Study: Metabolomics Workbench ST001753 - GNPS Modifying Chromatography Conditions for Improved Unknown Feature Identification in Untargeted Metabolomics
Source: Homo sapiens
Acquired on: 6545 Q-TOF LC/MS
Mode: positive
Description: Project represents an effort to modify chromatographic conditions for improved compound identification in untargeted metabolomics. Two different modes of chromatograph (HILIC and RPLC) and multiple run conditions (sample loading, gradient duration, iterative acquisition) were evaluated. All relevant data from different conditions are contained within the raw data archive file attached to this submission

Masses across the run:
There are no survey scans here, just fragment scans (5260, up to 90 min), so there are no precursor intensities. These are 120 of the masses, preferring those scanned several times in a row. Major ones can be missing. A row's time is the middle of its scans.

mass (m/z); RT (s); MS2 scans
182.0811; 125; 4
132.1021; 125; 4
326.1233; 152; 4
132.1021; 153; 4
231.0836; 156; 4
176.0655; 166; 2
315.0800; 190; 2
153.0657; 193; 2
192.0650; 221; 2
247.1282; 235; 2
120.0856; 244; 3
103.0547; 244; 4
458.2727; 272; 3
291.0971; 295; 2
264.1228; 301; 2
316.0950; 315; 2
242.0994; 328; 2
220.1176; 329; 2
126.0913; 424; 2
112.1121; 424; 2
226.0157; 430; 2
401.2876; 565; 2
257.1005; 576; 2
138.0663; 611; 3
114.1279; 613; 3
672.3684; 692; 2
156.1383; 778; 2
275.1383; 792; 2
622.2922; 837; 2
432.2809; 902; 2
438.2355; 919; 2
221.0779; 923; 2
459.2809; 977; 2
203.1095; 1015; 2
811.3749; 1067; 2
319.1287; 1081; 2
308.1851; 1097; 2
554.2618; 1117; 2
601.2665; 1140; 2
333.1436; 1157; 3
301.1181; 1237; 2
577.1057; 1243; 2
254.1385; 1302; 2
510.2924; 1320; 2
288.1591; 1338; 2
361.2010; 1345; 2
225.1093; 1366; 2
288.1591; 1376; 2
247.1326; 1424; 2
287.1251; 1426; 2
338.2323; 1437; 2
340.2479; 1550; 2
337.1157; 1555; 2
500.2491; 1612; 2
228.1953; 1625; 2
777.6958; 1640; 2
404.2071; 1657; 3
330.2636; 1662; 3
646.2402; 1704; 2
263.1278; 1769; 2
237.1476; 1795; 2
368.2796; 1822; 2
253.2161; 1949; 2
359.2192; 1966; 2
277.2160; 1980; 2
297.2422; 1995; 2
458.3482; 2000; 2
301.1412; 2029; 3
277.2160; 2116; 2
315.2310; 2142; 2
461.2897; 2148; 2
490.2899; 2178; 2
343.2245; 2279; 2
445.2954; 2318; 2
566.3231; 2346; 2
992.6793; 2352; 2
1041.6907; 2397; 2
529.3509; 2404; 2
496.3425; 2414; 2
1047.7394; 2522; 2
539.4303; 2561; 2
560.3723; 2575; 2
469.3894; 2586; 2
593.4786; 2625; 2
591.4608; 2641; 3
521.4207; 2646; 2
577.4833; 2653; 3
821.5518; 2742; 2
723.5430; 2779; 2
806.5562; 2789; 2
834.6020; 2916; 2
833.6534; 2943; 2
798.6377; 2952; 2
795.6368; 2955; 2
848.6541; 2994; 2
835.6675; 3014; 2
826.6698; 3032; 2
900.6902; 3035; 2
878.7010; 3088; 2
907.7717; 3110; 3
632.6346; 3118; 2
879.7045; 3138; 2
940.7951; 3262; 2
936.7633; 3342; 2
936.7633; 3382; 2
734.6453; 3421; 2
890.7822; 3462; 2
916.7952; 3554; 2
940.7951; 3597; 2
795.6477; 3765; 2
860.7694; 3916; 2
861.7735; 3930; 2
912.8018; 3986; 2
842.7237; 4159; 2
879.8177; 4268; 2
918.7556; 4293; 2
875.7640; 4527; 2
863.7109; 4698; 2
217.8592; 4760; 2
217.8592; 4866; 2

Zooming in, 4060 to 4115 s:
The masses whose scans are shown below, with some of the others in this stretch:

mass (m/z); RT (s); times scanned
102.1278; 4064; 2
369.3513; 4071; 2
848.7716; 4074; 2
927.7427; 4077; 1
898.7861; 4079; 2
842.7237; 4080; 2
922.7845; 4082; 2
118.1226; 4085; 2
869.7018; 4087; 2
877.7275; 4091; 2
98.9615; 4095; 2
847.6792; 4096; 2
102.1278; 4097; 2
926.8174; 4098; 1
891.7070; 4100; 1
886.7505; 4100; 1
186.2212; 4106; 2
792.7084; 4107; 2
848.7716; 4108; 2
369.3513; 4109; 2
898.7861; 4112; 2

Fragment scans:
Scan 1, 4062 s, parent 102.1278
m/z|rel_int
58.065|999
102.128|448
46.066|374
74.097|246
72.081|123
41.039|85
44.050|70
[M+H]+ of C6H15N; a weak lead is Triethylamine, CCN(CC)CC or something close to it. Confidence 0.50.
Peak formulas, by exact mass:
- m/z 41.039 C3H5+
- m/z 44.050 C2H6N+ loss of C4H10
- m/z 46.066 C2H8N+ loss of C4H8
- m/z 58.065 C3H8N+ loss of C3H8
- m/z 72.081 C4H10N+ loss of C2H6
- m/z 74.097 C4H12N+ loss of C2H4
- m/z 102.128 C6H16N+ precursor
Possible structures for C6H15N [M+H]+ (probability):
- Triethylamine, CCN(CC)CC, p=0.48
- something else, p=0.52

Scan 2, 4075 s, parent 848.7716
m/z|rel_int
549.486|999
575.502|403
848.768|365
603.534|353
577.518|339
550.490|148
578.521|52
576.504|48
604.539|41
[M+NH4]+ of TG 50:2, C53H98O6 (rule-based lipid annotation). Only the total of carbons and double bonds is known.
Peak formulas, by exact mass:
- m/z 549.486 C35H65O4+
- m/z 575.502 C37H67O4+
- m/z 577.518 C37H69O4+
- m/z 603.534 C39H71O4+
- m/z 848.768 C53H102NO6+ precursor

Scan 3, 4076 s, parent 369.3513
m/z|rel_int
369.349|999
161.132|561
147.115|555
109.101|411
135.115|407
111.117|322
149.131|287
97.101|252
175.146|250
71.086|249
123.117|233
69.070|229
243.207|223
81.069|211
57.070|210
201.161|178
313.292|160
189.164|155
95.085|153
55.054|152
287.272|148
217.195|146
[M+H-2H2O]+ of C27H48O2; a weak lead is 5-beta-cholestan-3-beta,6-beta-diol, CC(C)CCCC(C)C1CCC2C3CC(O)C4CC(O)CCC4(C)C3CCC12C or something close to it. Confidence 0.66. Class: Steroids and steroid derivatives.
Peak formulas, by exact mass:
- m/z 55.054 C4H7+
- m/z 57.070 C4H9+
- m/z 69.070 C5H9+
- m/z 71.086 C5H11+
- m/z 81.069 C6H9+
- m/z 95.085 C7H11+
- m/z 97.101 C7H13+
- m/z 109.101 C8H13+
- m/z 111.117 C8H15+
- m/z 123.117 C9H15+
- m/z 147.115 C11H15+
- m/z 149.131 C11H17+
- m/z 161.132 C12H17+
- m/z 189.164 C14H21+
- m/z 217.195 C16H25+
- m/z 287.272 C21H35+ loss of C6H10
- m/z 369.349 C27H45+ precursor

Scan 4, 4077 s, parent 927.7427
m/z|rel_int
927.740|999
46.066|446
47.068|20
The ion is C59H100NaO6+. This ion alone may not settle the call.

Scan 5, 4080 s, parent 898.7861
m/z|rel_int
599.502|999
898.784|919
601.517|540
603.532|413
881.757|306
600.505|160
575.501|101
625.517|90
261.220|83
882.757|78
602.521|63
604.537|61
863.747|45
Lipid: TG 54:5 (C57H100O6, [M+NH4]+). Only the total of carbons and double bonds is known.
Peak formulas, by exact mass:
- m/z 261.220 C18H29O+
- m/z 575.501 C37H67O4+
- m/z 599.502 C39H67O4+
- m/z 601.517 C39H69O4+
- m/z 603.532 C39H71O4+
- m/z 625.517 C41H69O4+
- m/z 863.747 C57H99O5+ loss of H2O + NH3
- m/z 881.757 C57H101O6+ loss of NH3
- m/z 882.757 C56H100NO6+ loss of CH4
- m/z 898.784 C57H104NO6+ precursor

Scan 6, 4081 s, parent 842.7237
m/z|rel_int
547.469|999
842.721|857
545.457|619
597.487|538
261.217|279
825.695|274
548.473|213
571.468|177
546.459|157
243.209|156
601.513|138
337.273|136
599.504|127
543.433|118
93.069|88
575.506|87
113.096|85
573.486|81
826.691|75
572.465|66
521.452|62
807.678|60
Level 3: TG 50:5 | C53H92O6 | [M+NH4]+.
Peak formulas, by exact mass:
- m/z 113.096 C7H13O+
- m/z 243.209 C18H27+
- m/z 337.273 C21H37O3+
- m/z 545.457 C35H61O4+
- m/z 547.469 C35H63O4+
- m/z 571.468 C37H63O4+
- m/z 572.465 C36H62NO4+
- m/z 573.486 C37H65O4+
- m/z 597.487 C39H65O4+
- m/z 599.504 C39H67O4+
- m/z 825.695 C53H93O6+ loss of NH3
- m/z 826.691 C52H92NO6+ loss of CH4
- m/z 842.721 C53H96NO6+ precursor

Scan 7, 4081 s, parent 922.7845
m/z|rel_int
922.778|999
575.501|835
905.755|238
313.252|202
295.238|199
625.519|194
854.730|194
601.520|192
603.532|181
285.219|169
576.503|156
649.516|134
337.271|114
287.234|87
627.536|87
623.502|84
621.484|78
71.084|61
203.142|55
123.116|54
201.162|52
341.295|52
Lipid: TG 56:7 (C59H100O6, [M+NH4]+).
Peak formulas, by exact mass:
- m/z 71.084 C5H11+
- m/z 123.116 C9H15+
- m/z 201.162 C15H21+
- m/z 313.252 C22H33O+
- m/z 575.501 C37H67O4+
- m/z 601.520 C39H69O4+
- m/z 603.532 C39H71O4+
- m/z 621.484 C41H65O4+
- m/z 623.502 C41H67O4+
- m/z 625.519 C41H69O4+
- m/z 627.536 C41H71O4+
- m/z 649.516 C43H69O4+
- m/z 854.730 C55H98O6+•
- m/z 905.755 C59H101O6+ loss of NH3
- m/z 922.778 C59H104NO6+ precursor

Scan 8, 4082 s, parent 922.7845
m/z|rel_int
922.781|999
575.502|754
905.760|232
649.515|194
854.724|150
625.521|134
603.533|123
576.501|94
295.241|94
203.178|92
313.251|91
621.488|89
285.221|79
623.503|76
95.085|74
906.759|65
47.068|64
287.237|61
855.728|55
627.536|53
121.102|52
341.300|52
Level 3: TG 56:7 | C59H100O6 | [M+NH4]+. Only the total of carbons and double bonds is known.
Peak formulas, by exact mass:
- m/z 95.085 C7H11+
- m/z 285.221 C20H29O+
- m/z 287.237 C20H31O+
- m/z 295.241 C22H31+
- m/z 313.251 C22H33O+
- m/z 575.502 C37H67O4+
- m/z 603.533 C39H71O4+
- m/z 621.488 C41H65O4+
- m/z 623.503 C41H67O4+
- m/z 627.536 C41H71O4+
- m/z 649.515 C43H69O4+
- m/z 854.724 C54H96NO6+ loss of C5H8
- m/z 905.760 C59H101O6+ loss of NH3
- m/z 922.781 C59H104NO6+ precursor

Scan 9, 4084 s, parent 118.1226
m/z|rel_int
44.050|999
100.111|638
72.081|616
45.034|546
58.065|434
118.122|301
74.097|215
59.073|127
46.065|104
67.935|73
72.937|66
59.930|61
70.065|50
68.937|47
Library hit: N,N-Diethylethanolamine; C6H15NO; [M+H]+; CCN(CC)CCO. A positional isomer or stereoisomer could give the same spectrum.
Peak formulas, by exact mass:
- m/z 44.050 C2H6N+ loss of C4H10O
- m/z 45.034 C2H5O+ loss of C4H11N
- m/z 46.065 C2H8N+ loss of C4H8O
- m/z 58.065 C3H8N+ loss of C3H8O
- m/z 70.065 C4H8N+
- m/z 72.081 C4H10N+ loss of C2H6O
- m/z 74.097 C4H12N+ loss of C2H4O
- m/z 100.111 C6H14N+ loss of H2O
- m/z 118.122 C6H16NO+ precursor

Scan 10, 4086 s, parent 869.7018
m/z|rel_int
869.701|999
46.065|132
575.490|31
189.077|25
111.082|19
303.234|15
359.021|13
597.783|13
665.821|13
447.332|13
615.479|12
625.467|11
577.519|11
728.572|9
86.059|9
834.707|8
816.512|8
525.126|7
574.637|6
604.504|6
Tentative composition C53H98KO6+. This ion alone may not settle the call.

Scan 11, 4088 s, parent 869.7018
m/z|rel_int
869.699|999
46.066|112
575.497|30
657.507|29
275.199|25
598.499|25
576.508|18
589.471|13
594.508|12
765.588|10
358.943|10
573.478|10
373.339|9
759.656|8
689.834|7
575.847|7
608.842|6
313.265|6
Tentative composition C53H98KO6+. This ion alone may not settle the call.

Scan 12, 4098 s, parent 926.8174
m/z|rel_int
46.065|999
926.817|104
Tentative composition C59H108NO6+. Confidence 0.81.

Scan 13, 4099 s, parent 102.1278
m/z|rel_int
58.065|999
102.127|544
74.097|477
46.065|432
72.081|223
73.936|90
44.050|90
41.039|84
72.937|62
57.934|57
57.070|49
[M+H]+ of C6H15N; a weak lead is Triethylamine, CCN(CC)CC or something close to it. Confidence 0.50. Class: Organonitrogen compounds.
Peak formulas, by exact mass:
- m/z 41.039 C3H5+
- m/z 44.050 C2H6N+ loss of C4H10
- m/z 46.065 C2H8N+ loss of C4H8
- m/z 57.070 C4H9+ loss of C2H7N
- m/z 58.065 C3H8N+ loss of C3H8
- m/z 72.081 C4H10N+ loss of C2H6
- m/z 74.097 C4H12N+ loss of C2H4
- m/z 102.127 C6H16N+ precursor
Possible structures for C6H15N [M+H]+ (probability):
- Triethylamine, CCN(CC)CC, p=0.48
- something else, p=0.52

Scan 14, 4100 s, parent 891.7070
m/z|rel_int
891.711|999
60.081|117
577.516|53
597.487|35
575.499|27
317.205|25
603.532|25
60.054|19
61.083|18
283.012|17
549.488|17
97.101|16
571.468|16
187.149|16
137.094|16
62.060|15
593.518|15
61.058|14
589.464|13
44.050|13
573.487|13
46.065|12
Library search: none. No confident formula. Small ions: 97.101 C7H13+, 62.060 C2H8NO+, 60.081 C3H10N+, 46.065 C2H8N+, 44.050 C2H6N+.

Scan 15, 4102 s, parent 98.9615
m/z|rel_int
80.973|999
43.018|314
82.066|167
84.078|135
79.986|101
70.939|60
Likely inorganic or metal-containing ion. Confidence 0.80.

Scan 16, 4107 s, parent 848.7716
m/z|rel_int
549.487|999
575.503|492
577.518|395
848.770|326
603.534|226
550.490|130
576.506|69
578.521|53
triacylglycerol; TG 50:2; C53H98O6; [M+NH4]+. Sum composition; the individual chains are not resolved.
Peak formulas, by exact mass:
- m/z 549.487 C35H65O4+
- m/z 575.503 C37H67O4+
- m/z 577.518 C37H69O4+
- m/z 603.534 C39H71O4+
- m/z 848.770 C53H102NO6+ precursor

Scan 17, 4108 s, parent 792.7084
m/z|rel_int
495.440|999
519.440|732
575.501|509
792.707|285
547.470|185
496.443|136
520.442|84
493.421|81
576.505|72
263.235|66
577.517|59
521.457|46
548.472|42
[M+NH4]+ of TG 46:2, C49H90O6 (rule-based lipid annotation). Only the total of carbons and double bonds is known.
Peak formulas, by exact mass:
- m/z 495.440 C31H59O4+
- m/z 519.440 C33H59O4+
- m/z 521.457 C33H61O4+
- m/z 547.470 C35H63O4+
- m/z 575.501 C37H67O4+
- m/z 577.517 C37H69O4+
- m/z 792.707 C49H94NO6+ precursor

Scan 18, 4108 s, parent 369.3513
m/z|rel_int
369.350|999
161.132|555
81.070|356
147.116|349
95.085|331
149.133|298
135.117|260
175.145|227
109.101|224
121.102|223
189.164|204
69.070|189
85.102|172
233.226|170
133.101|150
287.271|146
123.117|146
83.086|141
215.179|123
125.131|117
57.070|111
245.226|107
The ion is C27H45+. Confidence 1.00.
Peak formulas, by exact mass:
- m/z 57.070 C4H9+
- m/z 69.070 C5H9+
- m/z 81.070 C6H9+
- m/z 83.086 C6H11+
- m/z 85.102 C6H13+
- m/z 95.085 C7H11+
- m/z 109.101 C8H13+
- m/z 121.102 C9H13+
- m/z 123.117 C9H15+
- m/z 133.101 C10H13+
- m/z 135.117 C10H15+
- m/z 147.116 C11H15+
- m/z 149.133 C11H17+
- m/z 161.132 C12H17+
- m/z 189.164 C14H21+
- m/z 215.179 C16H23+
- m/z 233.226 C17H29+
- m/z 245.226 C18H29+
- m/z 287.271 C21H35+ loss of C6H10
- m/z 369.350 C27H45+ precursor

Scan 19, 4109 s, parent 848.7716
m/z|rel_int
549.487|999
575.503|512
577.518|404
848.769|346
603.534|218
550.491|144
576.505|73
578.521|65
[M+NH4]+ of TG 50:2, C53H98O6 (rule-based lipid annotation).
Peak formulas, by exact mass:
- m/z 549.487 C35H65O4+
- m/z 575.503 C37H67O4+
- m/z 577.518 C37H69O4+
- m/z 603.534 C39H71O4+
- m/z 848.769 C53H102NO6+ precursor

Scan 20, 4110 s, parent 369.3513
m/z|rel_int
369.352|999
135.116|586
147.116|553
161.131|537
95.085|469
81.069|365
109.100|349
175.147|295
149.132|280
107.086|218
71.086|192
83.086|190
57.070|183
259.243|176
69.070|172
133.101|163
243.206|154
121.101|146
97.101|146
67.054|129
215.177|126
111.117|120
The ion is C27H45+. Confidence 1.00. Class: Steroids and steroid derivatives.
Peak formulas, by exact mass:
- m/z 57.070 C4H9+
- m/z 67.054 C5H7+
- m/z 69.070 C5H9+
- m/z 71.086 C5H11+
- m/z 81.069 C6H9+
- m/z 83.086 C6H11+
- m/z 95.085 C7H11+
- m/z 97.101 C7H13+
- m/z 107.086 C8H11+
- m/z 109.100 C8H13+
- m/z 111.117 C8H15+
- m/z 121.101 C9H13+
- m/z 133.101 C10H13+
- m/z 135.116 C10H15+
- m/z 147.116 C11H15+
- m/z 149.132 C11H17+
- m/z 161.131 C12H17+
- m/z 175.147 C13H19+
- m/z 369.352 C27H45+ precursor

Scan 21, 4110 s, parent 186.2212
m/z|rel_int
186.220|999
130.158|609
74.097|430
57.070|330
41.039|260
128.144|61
The ion is C12H28N+. Confidence 1.00.
Peak formulas, by exact mass:
- m/z 41.039 C3H5+
- m/z 57.070 C4H9+
- m/z 74.097 C4H12N+
- m/z 128.144 C8H18N+ loss of C4H10
- m/z 130.158 C8H20N+ loss of C4H8
- m/z 186.220 C12H28N+ precursor

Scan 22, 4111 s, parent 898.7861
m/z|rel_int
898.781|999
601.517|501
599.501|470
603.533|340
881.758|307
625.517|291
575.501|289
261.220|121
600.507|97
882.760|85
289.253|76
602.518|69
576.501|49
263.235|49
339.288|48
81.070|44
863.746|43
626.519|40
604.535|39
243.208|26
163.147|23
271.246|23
Level 3: TG 54:5 | C57H100O6 | [M+NH4]+.
Peak formulas, by exact mass:
- m/z 81.070 C6H9+
- m/z 163.147 C12H19+
- m/z 261.220 C18H29O+
- m/z 289.253 C20H33O+
- m/z 339.288 C21H39O3+
- m/z 575.501 C37H67O4+
- m/z 599.501 C39H67O4+
- m/z 601.517 C39H69O4+
- m/z 603.533 C39H71O4+
- m/z 625.517 C41H69O4+
- m/z 863.746 C57H99O5+ loss of H2O + NH3
- m/z 881.758 C57H101O6+ loss of NH3
- m/z 898.781 C57H104NO6+ precursor

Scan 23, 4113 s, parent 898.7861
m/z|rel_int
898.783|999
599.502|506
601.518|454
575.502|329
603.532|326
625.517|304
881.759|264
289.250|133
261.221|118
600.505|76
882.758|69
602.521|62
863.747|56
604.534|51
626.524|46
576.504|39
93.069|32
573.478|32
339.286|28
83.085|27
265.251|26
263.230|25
triacylglycerol; TG 54:5; C57H100O6; [M+NH4]+. Sum composition; the individual chains are not resolved.
Peak formulas, by exact mass:
- m/z 83.085 C6H11+
- m/z 93.069 C7H9+
- m/z 261.221 C18H29O+
- m/z 265.251 C18H33O+
- m/z 575.502 C37H67O4+
- m/z 599.502 C39H67O4+
- m/z 601.518 C39H69O4+
- m/z 603.532 C39H71O4+
- m/z 625.517 C41H69O4+
- m/z 863.747 C57H99O5+ loss of H2O + NH3
- m/z 881.759 C57H101O6+ loss of NH3
- m/z 898.783 C57H104NO6+ precursor

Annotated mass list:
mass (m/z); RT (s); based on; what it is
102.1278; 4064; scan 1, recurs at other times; tentatively Triethylamine or an isomer, C6H15N [M+H]+, usually a lab contaminant (perhaps background, or a peak's tail)
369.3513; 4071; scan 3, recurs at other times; tentatively 5-beta-cholestan-3-beta,6-beta-diol or an isomer, C27H48O2 [M+H-2H2O]+ (perhaps background, or a peak's tail)
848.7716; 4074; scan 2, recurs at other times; TG 50:2, C53H98O6 [M+NH4]+ (perhaps background, or a peak's tail)
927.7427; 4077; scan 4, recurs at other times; probably C59H100NaO6+ (perhaps background, or a peak's tail)
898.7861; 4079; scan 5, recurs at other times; TG 54:5, C57H100O6 [M+NH4]+ (perhaps background, or a peak's tail)
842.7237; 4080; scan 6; TG 50:5, C53H92O6 [M+NH4]+
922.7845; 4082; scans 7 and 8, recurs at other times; TG 56:7, C59H100O6 [M+NH4]+ (perhaps background, or a peak's tail)
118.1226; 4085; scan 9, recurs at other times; putatively N,N-Diethylethanolamine, C6H15NO [M+H]+, usually a lab contaminant (perhaps background, or a peak's tail)
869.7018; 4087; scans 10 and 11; tentatively C53H98KO6+
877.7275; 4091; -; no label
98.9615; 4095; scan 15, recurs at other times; probably an inorganic or metal-containing ion (perhaps background, or a peak's tail)
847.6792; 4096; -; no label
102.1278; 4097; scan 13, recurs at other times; tentatively Triethylamine or an isomer, C6H15N [M+H]+, usually a lab contaminant (perhaps background, or a peak's tail)
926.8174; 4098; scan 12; tentatively C59H108NO6+
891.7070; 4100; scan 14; no label
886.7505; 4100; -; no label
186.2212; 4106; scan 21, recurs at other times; C12H28N+ (perhaps background, or a peak's tail)
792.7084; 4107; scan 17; TG 46:2, C49H90O6 [M+NH4]+
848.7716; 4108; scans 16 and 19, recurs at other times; TG 50:2, C53H98O6 [M+NH4]+ (perhaps background, or a peak's tail)
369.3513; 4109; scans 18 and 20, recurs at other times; C27H45+ (perhaps background, or a peak's tail)
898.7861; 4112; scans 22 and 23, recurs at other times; TG 54:5, C57H100O6 [M+NH4]+ (perhaps background, or a peak's tail)